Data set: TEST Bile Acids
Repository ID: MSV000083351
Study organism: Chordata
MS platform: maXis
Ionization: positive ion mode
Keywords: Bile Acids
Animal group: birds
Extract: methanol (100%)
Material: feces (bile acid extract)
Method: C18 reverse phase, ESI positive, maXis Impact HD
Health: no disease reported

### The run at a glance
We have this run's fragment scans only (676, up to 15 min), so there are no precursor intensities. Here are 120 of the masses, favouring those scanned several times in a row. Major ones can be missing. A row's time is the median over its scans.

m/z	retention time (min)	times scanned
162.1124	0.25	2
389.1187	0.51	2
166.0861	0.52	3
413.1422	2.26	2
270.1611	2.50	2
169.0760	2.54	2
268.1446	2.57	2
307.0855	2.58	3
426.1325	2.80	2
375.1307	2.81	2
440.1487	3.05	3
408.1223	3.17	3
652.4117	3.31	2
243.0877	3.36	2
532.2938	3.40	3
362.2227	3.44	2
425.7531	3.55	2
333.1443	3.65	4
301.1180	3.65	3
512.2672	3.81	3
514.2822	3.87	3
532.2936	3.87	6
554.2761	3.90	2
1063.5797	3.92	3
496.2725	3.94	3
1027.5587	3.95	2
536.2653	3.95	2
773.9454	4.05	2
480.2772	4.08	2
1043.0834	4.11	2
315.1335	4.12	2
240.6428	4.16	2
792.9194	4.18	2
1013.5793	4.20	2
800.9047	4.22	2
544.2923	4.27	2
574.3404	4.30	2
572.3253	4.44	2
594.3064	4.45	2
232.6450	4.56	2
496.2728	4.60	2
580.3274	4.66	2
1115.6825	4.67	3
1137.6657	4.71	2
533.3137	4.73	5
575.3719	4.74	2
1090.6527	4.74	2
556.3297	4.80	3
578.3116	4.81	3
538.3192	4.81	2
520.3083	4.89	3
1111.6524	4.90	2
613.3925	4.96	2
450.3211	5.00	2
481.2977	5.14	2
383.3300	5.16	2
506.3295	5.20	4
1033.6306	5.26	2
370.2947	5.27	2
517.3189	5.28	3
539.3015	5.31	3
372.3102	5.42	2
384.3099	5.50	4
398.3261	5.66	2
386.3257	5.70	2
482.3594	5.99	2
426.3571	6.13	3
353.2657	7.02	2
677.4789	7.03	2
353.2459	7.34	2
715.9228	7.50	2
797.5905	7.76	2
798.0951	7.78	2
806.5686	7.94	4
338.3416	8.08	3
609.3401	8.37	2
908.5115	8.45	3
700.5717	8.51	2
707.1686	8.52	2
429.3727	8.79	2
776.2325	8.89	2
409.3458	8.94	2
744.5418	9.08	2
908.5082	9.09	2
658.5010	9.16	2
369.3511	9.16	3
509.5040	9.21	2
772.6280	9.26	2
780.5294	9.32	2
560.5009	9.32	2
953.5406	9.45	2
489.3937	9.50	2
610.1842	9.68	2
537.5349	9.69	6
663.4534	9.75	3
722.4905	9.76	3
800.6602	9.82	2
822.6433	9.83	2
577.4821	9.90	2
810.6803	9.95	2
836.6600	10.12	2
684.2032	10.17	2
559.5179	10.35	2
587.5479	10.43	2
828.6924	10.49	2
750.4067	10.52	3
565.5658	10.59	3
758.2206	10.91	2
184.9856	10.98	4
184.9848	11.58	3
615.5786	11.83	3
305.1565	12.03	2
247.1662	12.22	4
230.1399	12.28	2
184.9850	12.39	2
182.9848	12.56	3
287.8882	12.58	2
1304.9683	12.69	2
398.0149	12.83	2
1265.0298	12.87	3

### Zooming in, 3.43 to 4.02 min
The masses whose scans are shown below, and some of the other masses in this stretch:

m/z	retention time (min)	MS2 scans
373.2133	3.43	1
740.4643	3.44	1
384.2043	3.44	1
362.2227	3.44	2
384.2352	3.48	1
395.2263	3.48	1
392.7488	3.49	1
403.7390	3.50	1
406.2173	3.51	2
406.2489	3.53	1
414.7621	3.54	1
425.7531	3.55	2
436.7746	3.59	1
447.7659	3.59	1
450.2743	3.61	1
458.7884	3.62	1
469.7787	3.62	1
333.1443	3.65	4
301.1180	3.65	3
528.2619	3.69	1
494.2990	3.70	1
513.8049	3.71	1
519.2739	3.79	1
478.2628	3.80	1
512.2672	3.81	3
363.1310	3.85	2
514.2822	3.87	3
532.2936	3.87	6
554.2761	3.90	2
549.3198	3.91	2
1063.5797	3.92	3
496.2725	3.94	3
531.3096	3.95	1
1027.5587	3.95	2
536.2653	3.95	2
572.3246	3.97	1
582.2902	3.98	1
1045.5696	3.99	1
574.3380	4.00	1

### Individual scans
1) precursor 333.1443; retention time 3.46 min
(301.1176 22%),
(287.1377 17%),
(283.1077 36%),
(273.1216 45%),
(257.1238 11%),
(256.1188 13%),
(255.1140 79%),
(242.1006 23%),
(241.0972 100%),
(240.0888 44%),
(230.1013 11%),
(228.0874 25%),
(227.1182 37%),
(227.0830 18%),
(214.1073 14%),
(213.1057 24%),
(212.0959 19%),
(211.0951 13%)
C17H21N2O5+; most likely C17H20N2O5 as [M+H]+. No structure assigned.

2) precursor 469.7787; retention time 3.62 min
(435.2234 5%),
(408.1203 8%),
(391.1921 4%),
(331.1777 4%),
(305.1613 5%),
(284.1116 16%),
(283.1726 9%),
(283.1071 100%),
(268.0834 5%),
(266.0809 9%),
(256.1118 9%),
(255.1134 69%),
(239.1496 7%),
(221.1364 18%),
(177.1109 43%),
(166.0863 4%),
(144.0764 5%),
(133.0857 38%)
Small ions: 144.0764 C5H10N3O2+, 133.0857 C6H13O3+. Possible markers: 133.0857 (polyethylene glycol unit).

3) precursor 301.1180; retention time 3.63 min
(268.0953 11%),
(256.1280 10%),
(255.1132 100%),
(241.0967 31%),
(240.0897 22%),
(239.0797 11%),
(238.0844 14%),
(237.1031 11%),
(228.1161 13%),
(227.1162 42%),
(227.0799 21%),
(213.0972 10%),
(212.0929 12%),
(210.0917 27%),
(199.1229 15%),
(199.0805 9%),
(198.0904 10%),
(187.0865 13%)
C16H17N2O4+; most likely C16H16N2O4 as [M+H]+. No structure assigned. Confidence 0.76.
Peak formulas, by exact mass:
255.1132 C15H15N2O2+
241.0967 C14H13N2O2+
240.0897 C14H12N2O2+•
210.0917 C14H12NO+
199.1229 C13H15N2+
198.0904 C13H12NO+
187.0865 C11H11N2O+

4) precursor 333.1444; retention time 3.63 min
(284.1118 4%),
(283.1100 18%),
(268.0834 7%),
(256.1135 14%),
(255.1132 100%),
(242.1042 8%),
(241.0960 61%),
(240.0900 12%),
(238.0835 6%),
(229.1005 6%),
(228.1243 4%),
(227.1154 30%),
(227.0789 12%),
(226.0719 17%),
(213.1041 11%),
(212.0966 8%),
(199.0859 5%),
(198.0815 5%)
C17H21N2O5+; most likely C17H20N2O5 as [M+H]+. No structure assigned. Confidence 0.91.
Peak formulas, by exact mass:
255.1132 C15H15N2O2+
241.0960 C14H13N2O2+
227.1154 C11H17NO4+•
227.0789 C10H13NO5+•
199.0859 C12H11N2O+

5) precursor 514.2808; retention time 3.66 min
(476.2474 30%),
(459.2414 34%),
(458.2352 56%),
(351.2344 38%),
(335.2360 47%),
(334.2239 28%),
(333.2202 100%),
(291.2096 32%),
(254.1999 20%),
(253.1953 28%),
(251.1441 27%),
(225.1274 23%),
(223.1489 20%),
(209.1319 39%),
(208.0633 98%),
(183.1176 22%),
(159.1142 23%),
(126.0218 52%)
Not annotated.

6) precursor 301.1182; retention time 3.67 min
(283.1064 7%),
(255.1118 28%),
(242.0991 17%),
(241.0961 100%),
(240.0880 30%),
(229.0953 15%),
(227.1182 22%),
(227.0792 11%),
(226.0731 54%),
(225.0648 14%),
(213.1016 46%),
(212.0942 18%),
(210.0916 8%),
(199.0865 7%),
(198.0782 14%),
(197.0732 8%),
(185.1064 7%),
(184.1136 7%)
C16H17N2O4+; most likely C16H16N2O4 as [M+H]+. No structure assigned. Confidence 0.77.
Peak formulas, by exact mass:
283.1064 C16H15N2O3+
255.1118 C15H15N2O2+
241.0961 C14H13N2O2+
240.0880 C14H12N2O2+•
227.1182 C14H15N2O+
226.0731 C13H10N2O2+•
225.0648 C13H9N2O2+
213.1016 C13H13N2O+
212.0942 C13H12N2O+•
210.0916 C14H12NO+
199.0865 C12H11N2O+
198.0782 C12H10N2O+•
185.1064 C12H13N2+

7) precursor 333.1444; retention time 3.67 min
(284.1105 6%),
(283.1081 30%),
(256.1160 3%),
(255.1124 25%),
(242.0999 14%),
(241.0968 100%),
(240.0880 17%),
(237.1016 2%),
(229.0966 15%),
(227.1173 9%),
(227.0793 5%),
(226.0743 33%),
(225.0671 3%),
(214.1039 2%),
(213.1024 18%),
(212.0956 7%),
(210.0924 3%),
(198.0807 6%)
C17H21N2O5+; most likely C17H20N2O5 as [M+H]+. No structure assigned. Confidence 0.94.
Peak formulas, by exact mass:
283.1081 C16H15N2O3+
255.1124 C15H15N2O2+
241.0968 C14H13N2O2+
240.0880 C14H12N2O2+•
229.0966 C13H13N2O2+
227.1173 C14H15N2O+
213.1024 C13H13N2O+

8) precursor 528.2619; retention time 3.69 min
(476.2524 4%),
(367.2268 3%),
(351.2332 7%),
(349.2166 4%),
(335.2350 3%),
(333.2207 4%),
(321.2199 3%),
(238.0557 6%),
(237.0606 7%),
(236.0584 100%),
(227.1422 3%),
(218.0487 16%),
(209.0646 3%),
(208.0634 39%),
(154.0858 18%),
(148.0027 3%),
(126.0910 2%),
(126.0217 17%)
C26H42NO8S+; most likely C26H41NO8S as [M+H]+. No structure assigned. Another ion of the same compound would help confirm this. Confidence 0.75.
Peak formulas, by exact mass:
238.0557 C7H12NO8+
236.0584 C8H14NO5S+
218.0487 C8H12NO4S+
208.0634 C7H14NO4S+
154.0858 C8H12NO2+
126.0217 C2H8NO3S+

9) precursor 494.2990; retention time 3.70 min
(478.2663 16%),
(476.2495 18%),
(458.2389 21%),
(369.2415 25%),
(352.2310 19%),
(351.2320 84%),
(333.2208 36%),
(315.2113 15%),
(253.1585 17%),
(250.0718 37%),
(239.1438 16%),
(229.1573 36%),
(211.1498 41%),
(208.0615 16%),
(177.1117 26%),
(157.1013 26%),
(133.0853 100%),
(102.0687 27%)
Small ions: 157.1013 C12H13+.

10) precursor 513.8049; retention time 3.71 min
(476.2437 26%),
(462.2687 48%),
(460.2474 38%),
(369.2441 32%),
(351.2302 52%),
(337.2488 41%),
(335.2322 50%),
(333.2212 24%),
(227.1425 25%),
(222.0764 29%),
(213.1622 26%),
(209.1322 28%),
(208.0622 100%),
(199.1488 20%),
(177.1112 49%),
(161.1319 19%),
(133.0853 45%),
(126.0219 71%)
Small ions: 161.1319 C12H17+.

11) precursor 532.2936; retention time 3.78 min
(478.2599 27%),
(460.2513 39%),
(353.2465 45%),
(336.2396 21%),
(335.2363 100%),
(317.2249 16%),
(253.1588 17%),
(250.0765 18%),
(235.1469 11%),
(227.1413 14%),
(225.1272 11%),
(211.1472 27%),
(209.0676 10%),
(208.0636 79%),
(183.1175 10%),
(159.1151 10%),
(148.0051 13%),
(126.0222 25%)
C26H46NO8S+; most likely C26H45NO8S as [M+H]+. No structure assigned. Confidence 0.94.
Candidates for C26H45NO8S [M+H]+, with the chance of each:
CC(CCC(=O)NCCS(=O)(=O)O)C1CCC2C3C(O)CC4C(O)C(O)CCC4(C)C3CC(O)C12C, p=5%
CC(CCC(=O)NCCS(=O)(=O)O)C1CCC2C3C(O)C(O)C4CC(O)CCC4(C)C3CC(O)C12C (in silico), p=4%
CC(CCC(=O)NCCS(=O)(=O)O)C1CCC2(O)C3C(O)CC4CC(O)CC(O)C4(C)C3CCC12C, p=4%
other, p=87%
Peak formulas, by exact mass:
478.2599 C26H40NO5S+
460.2513 C26H38NO4S+
353.2465 C24H33O2+
335.2363 C24H31O+
317.2249 C24H29+
253.1588 C18H21O+
235.1469 C18H19+
225.1272 C16H17O+
211.1472 C16H19+
208.0636 C7H14NO4S+
183.1175 C14H15+
148.0051 C4H6NO3S+
126.0222 C2H8NO3S+

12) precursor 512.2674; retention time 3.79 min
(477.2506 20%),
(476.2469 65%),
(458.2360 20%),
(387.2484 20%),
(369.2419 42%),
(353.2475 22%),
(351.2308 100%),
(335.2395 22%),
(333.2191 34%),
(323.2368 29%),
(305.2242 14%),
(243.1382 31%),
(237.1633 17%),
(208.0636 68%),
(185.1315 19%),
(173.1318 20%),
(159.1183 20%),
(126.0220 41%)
The ion is C26H42NO7S+. Confidence 0.99. Likely class: Steroids and steroid derivatives.
Candidates, with the chance of each:
CC(CCC(=O)NCCS(=O)(=O)O)C1CCC2C3C(O)C(O)C4CC(=O)CCC4(C)C3CC(O)C12C as [M+H-H2O]+, p=6%
CC(CCC(=O)NCCS(=O)(=O)O)C1CCC2C3C(=O)CC4CC(=O)CCC4(C)C3CC(O)C12C as [M+H]+ (in silico), p=5%
other, p=89%
Peak formulas, by exact mass:
476.2469 C26H38NO5S+
458.2360 C26H36NO4S+
369.2419 C24H33O3+
353.2475 C24H33O2+
351.2308 C24H31O2+
335.2395 C21H35OS+
323.2368 C23H31O+
243.1382 C16H19O2+
237.1633 C18H21+
208.0636 C7H14NO4S+
185.1315 C14H17+
173.1318 C13H17+
126.0220 C2H8NO3S+

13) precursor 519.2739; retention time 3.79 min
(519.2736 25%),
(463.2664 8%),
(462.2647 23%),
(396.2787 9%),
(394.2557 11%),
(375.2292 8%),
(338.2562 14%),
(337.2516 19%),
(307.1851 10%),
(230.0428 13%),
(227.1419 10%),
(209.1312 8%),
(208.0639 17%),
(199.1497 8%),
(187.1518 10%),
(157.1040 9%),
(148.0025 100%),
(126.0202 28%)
Ion formula probably C27H44NaO6S+. Another ion of the same compound would help confirm this.

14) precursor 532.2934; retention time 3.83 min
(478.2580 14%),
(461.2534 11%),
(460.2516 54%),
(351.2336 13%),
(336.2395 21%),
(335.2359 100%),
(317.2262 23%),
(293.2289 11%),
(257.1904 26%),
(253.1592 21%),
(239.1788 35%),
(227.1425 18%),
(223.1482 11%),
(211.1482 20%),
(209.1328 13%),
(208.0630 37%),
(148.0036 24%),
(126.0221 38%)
C26H46NO8S+; most likely C26H45NO8S as [M+H]+. No structure assigned. Confidence 0.94. Likely class: Steroids and steroid derivatives.
Peak formulas, by exact mass:
460.2516 C26H38NO4S+
351.2336 C21H35O2S+
335.2359 C24H31O+
317.2262 C24H29+
293.2289 C19H33S+
257.1904 C18H25O+
253.1592 C18H21O+
239.1788 C18H23+
227.1425 C16H19O+
223.1482 C17H19+
211.1482 C16H19+
209.1328 C16H17+
208.0630 C7H14NO4S+
126.0221 C2H8NO3S+

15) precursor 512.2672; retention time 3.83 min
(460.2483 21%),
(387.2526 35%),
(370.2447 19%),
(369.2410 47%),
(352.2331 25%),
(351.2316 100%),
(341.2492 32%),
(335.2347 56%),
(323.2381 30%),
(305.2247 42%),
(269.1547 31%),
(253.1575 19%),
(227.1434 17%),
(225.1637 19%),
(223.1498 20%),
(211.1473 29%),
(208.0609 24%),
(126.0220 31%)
C26H42NO7S+; most likely C26H41NO7S as [M+H]+. No structure assigned. Confidence 0.77. Likely class: Steroids and steroid derivatives.
Candidates for C26H41NO7S [M+H]+, with the chance of each:
CC(CCC(=O)NCCS(=O)(=O)O)C1CCC2C3C(=O)CC4CC(O)CCC4(C)C3CC(=O)C12C (in silico), p=13%
other, p=87%
Peak formulas, by exact mass:
460.2483 C23H40O7S+•
387.2526 C24H35O4+
369.2410 C24H33O3+
351.2316 C24H31O2+
341.2492 C20H37O2S+
305.2247 C23H29+
253.1575 C18H21O+
227.1434 C16H19O+
225.1637 C17H21+
211.1473 C16H19+
208.0609 C10H10NO4+
126.0220 C2H8NO3S+

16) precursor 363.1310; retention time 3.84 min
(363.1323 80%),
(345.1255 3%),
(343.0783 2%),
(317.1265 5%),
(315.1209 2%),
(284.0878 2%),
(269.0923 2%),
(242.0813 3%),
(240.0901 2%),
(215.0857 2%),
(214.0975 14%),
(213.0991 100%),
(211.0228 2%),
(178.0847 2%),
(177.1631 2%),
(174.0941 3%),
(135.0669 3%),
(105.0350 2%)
Ion formula probably C19H20N2NaO4+. Confidence 0.66.
Peak formulas, by exact mass:
363.1323 C19H20N2NaO4+ (precursor)
317.1265 C18H18N2NaO2+
213.0991 C11H14N2NaO+

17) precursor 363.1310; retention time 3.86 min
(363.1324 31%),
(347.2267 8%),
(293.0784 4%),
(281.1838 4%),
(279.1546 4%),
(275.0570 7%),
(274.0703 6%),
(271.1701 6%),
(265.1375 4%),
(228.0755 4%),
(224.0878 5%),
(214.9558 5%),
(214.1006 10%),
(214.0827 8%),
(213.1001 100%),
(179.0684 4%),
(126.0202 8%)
Ion formula probably C19H20N2NaO4+. Confidence 0.66.
Peak formulas, by exact mass:
363.1324 C19H20N2NaO4+ (precursor)
293.0784 C16H14NaO4+
214.0827 C11H13NNaO2+
213.1001 C11H14N2NaO+
179.0684 C8H12NaO3+

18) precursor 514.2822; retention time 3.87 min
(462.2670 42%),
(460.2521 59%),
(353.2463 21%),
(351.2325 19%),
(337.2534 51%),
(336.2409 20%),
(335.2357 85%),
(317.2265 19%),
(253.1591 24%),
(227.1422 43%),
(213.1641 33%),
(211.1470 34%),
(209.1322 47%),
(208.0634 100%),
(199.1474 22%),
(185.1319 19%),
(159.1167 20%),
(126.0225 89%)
Appears at about the same time as scan 11, and together they fit one molecule, C26H45NO8S, as [M+H]+ there and [M+H-H2O]+ here. So this ion is probably C26H44NO7S+.
Peak formulas, by exact mass:
460.2521 C26H38NO4S+
353.2463 C24H33O2+
351.2325 C24H31O2+
335.2357 C24H31O+
317.2265 C24H29+
253.1591 C18H21O+
227.1422 C16H19O+
213.1641 C16H21+
211.1470 C16H19+
209.1322 C16H17+
208.0634 C7H14NO4S+
199.1474 C15H19+
185.1319 C14H17+
159.1167 C12H15+
126.0225 C2H8NO3S+

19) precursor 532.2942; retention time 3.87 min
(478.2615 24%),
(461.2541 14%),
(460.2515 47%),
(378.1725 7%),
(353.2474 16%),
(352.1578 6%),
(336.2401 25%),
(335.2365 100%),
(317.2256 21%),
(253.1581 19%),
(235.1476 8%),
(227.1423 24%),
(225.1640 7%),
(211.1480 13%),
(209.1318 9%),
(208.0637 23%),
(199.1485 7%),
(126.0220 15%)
C26H46NO8S+; most likely C26H45NO8S as [M+H]+. No structure assigned. Confidence 0.99. Likely class: Steroids and steroid derivatives.
Candidates for C26H45NO8S [M+H]+, with the chance of each:
CC(CCC(=O)NCCS(=O)(=O)O)C1CCC2(O)C3C(O)CC4CC(O)CC(O)C4(C)C3CCC12C, p=4%
CC(CCC(=O)NCCS(=O)(=O)O)C1CCC2C3C(O)C(O)C4CC(O)CCC4(C)C3CC(O)C12C (in silico), p=3%
CC(CCC(=O)NCCS(=O)(=O)O)C1CCC2C3C(O)CC4CC(O)CC(O)C4(C)C3CC(O)C12C (in silico), p=3%
other, p=90%
Peak formulas, by exact mass:
478.2615 C26H40NO5S+
460.2515 C26H38NO4S+
353.2474 C24H33O2+
335.2365 C24H31O+
317.2256 C24H29+
253.1581 C18H21O+
235.1476 C18H19+
227.1423 C16H19O+
225.1640 C17H21+
211.1480 C16H19+
209.1318 C16H17+
208.0637 C7H14NO4S+
199.1485 C15H19+
126.0220 C2H8NO3S+

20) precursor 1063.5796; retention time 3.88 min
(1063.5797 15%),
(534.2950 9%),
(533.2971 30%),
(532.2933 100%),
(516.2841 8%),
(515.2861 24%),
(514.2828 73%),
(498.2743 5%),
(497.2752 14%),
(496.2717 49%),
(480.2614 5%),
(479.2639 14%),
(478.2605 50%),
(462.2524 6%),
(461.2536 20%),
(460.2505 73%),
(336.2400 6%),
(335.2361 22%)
Comes out with scan 11, and the two masses fit one molecule, C26H45NO8S, as [M+H]+ there and [2M+H]+ here. That would make the ion C52H91N2O16S2+.
Peak formulas, by exact mass:
1063.5797 C52H91N2O16S2+ (precursor)
516.2841 C22H46NO10S+
514.2828 C26H44NO7S+
496.2717 C26H42NO6S+
480.2614 C22H42NO8S+
460.2505 C26H38NO4S+

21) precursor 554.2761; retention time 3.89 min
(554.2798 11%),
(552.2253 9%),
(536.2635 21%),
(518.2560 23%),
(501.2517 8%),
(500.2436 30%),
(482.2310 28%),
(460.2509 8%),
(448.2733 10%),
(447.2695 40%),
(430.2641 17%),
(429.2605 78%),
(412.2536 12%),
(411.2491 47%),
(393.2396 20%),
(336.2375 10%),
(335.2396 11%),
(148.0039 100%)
Appears at about the same time as scan 11, and together they fit one molecule, C26H45NO8S, as [M+H]+ there and [M+Na]+ here. So this ion is probably C26H45NNaO8S+.
Peak formulas, by exact mass:
554.2798 C26H45NNaO8S+ (precursor)
536.2635 C26H43NNaO7S+
501.2517 C25H41O8S+
447.2695 C24H40NaO6+
429.2605 C24H38NaO5+
335.2396 C21H35OS+
148.0039 C2H7NNaO3S+

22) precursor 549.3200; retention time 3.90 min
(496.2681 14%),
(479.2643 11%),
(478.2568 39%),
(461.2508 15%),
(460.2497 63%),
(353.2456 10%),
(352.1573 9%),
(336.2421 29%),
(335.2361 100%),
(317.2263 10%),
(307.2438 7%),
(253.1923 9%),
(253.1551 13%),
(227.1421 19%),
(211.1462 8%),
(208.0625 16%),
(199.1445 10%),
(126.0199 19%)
Elutes with scan 11, and together they fit one molecule, C26H45NO8S, as [M+H]+ there and [M+NH4]+ here. The ion is then C26H49N2O8S+.
Peak formulas, by exact mass:
460.2497 C26H38NO4S+
317.2263 C16H33N2O2S+
307.2438 C20H35S+
253.1551 C13H21N2O3+
227.1421 C16H19O+
208.0625 C13H8N2O+•
199.1445 C10H19N2O2+

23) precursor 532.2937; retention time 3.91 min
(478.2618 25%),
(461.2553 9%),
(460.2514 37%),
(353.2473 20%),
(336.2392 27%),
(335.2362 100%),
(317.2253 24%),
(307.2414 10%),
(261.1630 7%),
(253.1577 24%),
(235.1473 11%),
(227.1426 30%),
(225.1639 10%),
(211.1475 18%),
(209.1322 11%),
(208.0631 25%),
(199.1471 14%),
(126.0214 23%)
C26H46NO8S+; most likely C26H45NO8S as [M+H]+. No structure assigned. Confidence 0.99.
Candidates for C26H45NO8S [M+H]+, with the chance of each:
CC(CCC(=O)NCCS(=O)(=O)O)C1CCC2(O)C3C(O)CC4CC(O)CC(O)C4(C)C3CCC12C, p=4%
CC(CCC(=O)NCCS(=O)(=O)O)C1CCC2C3C(O)C(O)C4CC(O)CCC4(C)C3CC(O)C12C (in silico), p=3%
CC(CCC(=O)NCCS(=O)(=O)O)C1CCC2C3C(O)CC4CC(O)CC(O)C4(C)C3CC(O)C12C (in silico), p=3%
other, p=90%
Peak formulas, by exact mass:
478.2618 C26H40NO5S+
460.2514 C26H38NO4S+
353.2473 C24H33O2+
335.2362 C24H31O+
317.2253 C24H29+
307.2414 C23H31+
261.1630 C20H21+
253.1577 C18H21O+
235.1473 C18H19+
227.1426 C16H19O+
225.1639 C17H21+
211.1475 C16H19+
209.1322 C16H17+
208.0631 C7H14NO4S+
199.1471 C15H19+
126.0214 C2H8NO3S+

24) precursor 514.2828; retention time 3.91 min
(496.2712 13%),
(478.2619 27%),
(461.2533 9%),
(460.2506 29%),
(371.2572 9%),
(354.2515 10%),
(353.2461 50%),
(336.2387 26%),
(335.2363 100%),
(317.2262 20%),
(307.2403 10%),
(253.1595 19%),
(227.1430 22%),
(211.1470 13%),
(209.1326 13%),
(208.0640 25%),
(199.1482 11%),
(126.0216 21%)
Elutes with scan 11, and together they fit one molecule, C26H45NO8S, as [M+H]+ there and [M+H-H2O]+ here. So this ion is probably C26H44NO7S+.
Peak formulas, by exact mass:
496.2712 C26H42NO6S+
478.2619 C26H40NO5S+
460.2506 C26H38NO4S+
371.2572 C24H35O3+
353.2461 C24H33O2+
335.2363 C24H31O+
317.2262 C24H29+
227.1430 C16H19O+
211.1470 C16H19+
209.1326 C16H17+
208.0640 C7H14NO4S+
199.1482 C15H19+
126.0216 C2H8NO3S+

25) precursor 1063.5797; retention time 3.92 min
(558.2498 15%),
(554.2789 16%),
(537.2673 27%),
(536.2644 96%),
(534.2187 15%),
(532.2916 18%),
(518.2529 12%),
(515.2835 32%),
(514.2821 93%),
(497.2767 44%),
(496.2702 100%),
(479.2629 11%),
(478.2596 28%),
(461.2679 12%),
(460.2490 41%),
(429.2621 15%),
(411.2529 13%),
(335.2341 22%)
Appears at about the same time as scan 11, and together they fit one molecule, C26H45NO8S, as [M+H]+ there and [2M+H]+ here. That would make the ion C52H91N2O16S2+.
Peak formulas, by exact mass:
514.2821 C26H44NO7S+
497.2767 C23H45O9S+
460.2490 C29H34NO4+

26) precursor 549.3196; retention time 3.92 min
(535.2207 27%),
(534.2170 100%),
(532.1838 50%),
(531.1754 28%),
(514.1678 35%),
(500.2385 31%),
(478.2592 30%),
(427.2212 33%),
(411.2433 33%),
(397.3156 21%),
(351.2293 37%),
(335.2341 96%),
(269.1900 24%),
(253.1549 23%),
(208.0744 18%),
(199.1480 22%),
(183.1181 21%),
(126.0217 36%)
Elutes with scan 11, and together they fit one molecule, C26H45NO8S, as [M+H]+ there and [M+NH4]+ here. The ion is then C26H49N2O8S+.

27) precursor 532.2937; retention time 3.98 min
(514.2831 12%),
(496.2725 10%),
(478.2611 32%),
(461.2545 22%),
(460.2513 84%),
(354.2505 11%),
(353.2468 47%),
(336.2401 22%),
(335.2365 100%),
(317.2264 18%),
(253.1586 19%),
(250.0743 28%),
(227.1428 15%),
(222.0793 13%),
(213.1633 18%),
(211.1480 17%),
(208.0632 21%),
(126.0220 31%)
[M+H]+ of C26H45NO8S; a weak lead is CC(CCC(=O)NCCS(=O)(=O)O)C1CCC2C3C(O)CC4C(O)C(O)CCC4(C)C3CC(O)C12C or something close to it. Confidence 0.51.
Peak formulas, by exact mass:
514.2831 C26H44NO7S+
496.2725 C26H42NO6S+
478.2611 C26H40NO5S+
460.2513 C26H38NO4S+
353.2468 C24H33O2+
335.2365 C24H31O+
317.2264 C24H29+
253.1586 C18H21O+
250.0743 C9H16NO5S+
227.1428 C16H19O+
222.0793 C8H16NO4S+
213.1633 C16H21+
211.1480 C16H19+
208.0632 C7H14NO4S+
126.0220 C2H8NO3S+

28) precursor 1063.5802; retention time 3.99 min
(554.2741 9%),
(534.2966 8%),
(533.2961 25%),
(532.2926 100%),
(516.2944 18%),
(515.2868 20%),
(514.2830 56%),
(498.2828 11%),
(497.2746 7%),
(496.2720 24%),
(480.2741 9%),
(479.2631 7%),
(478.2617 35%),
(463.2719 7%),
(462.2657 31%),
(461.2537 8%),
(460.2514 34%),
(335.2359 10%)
Elutes with scan 27, and together they fit one molecule, C26H45NO8S, as [M+H]+ there and [2M+H]+ here. The ion is then C52H91N2O16S2+.
Peak formulas, by exact mass:
496.2720 C26H42NO6S+
478.2617 C26H40NO5S+
462.2657 C26H40NO4S+
460.2514 C26H38NO4S+

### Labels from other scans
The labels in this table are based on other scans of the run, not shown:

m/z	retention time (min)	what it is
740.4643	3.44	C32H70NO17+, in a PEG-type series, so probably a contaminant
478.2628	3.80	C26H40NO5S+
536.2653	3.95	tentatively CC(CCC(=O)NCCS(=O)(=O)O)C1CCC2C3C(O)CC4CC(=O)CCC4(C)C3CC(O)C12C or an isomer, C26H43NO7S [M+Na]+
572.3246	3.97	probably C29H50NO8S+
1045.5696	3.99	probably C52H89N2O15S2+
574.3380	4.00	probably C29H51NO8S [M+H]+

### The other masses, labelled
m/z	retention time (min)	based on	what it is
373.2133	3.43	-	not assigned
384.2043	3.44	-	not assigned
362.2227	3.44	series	probably an ethoxylated polymer, one of a series with steps of C2H4O
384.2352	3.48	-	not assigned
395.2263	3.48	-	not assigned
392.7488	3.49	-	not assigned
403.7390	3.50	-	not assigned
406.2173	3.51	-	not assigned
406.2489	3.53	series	probably an ethoxylated polymer, one of a series with steps of C2H4O
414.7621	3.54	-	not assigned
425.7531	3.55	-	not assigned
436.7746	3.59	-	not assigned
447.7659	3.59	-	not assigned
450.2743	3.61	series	probably an ethoxylated polymer, one of a series with steps of C2H4O
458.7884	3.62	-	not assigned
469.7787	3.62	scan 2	not assigned
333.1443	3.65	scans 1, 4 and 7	probably C17H20N2O5 [M+H]+
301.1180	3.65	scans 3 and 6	probably C16H16N2O4 [M+H]+
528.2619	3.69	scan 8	probably C26H41NO8S [M+H]+
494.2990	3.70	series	probably an ethoxylated polymer, one of a series with steps of C2H4O
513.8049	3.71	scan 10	not assigned
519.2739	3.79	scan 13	tentatively C27H44NaO6S+
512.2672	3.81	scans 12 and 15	probably C26H41NO7S [M+H]+
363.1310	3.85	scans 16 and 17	tentatively C19H20N2NaO4+
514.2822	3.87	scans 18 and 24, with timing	probably [M+H-H2O]+ of the molecule that gives 532.2936 (C26H45NO8S)
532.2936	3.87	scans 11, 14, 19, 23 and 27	tentatively CC(CCC(=O)NCCS(=O)(=O)O)C1CCC2C3C(O)CC4C(O)C(O)CCC4(C)C3CC(O)C12C or an isomer, C26H45NO8S [M+H]+
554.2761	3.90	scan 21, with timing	probably [M+Na]+ of the molecule that gives 532.2936 (C26H45NO8S)
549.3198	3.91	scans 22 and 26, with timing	probably [M+NH4]+ of the molecule that gives 532.2936 (C26H45NO8S)
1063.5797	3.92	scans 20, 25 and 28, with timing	probably [2M+H]+ of the molecule that gives 532.2936 (C26H45NO8S)
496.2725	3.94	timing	probably [M+H-2H2O]+ of the molecule that gives 532.2936 (C26H45NO8S)
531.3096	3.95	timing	probably [M+NH4]+ of the molecule that gives 536.2653 (C26H43NO7S)
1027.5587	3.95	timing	probably [2M+H]+ of the molecule that gives 536.2653 (C26H43NO7S)
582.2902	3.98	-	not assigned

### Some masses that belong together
- At 3.87 min, 6 masses probably come from one molecule, tentatively CC(CCC(=O)NCCS(=O)(=O)O)C1CCC2C3C(O)CC4C(O)C(O)CCC4(C)C3CC(O)C12C or an isomer (C26H45NO8S): 532.2936 [M+H]+, 554.2761 [M+Na]+, 549.3198 [M+NH4]+, 514.2822 [M+H-H2O]+, 496.2725 [M+H-2H2O]+ and 1063.5797 [2M+H]+.
- At 3.95 min, 3 masses probably come from one molecule, tentatively CC(CCC(=O)NCCS(=O)(=O)O)C1CCC2C3C(O)CC4CC(=O)CCC4(C)C3CC(O)C12C or an isomer (C26H43NO7S): 536.2653 [M+Na]+, 531.3096 [M+NH4]+ and 1027.5587 [2M+H]+.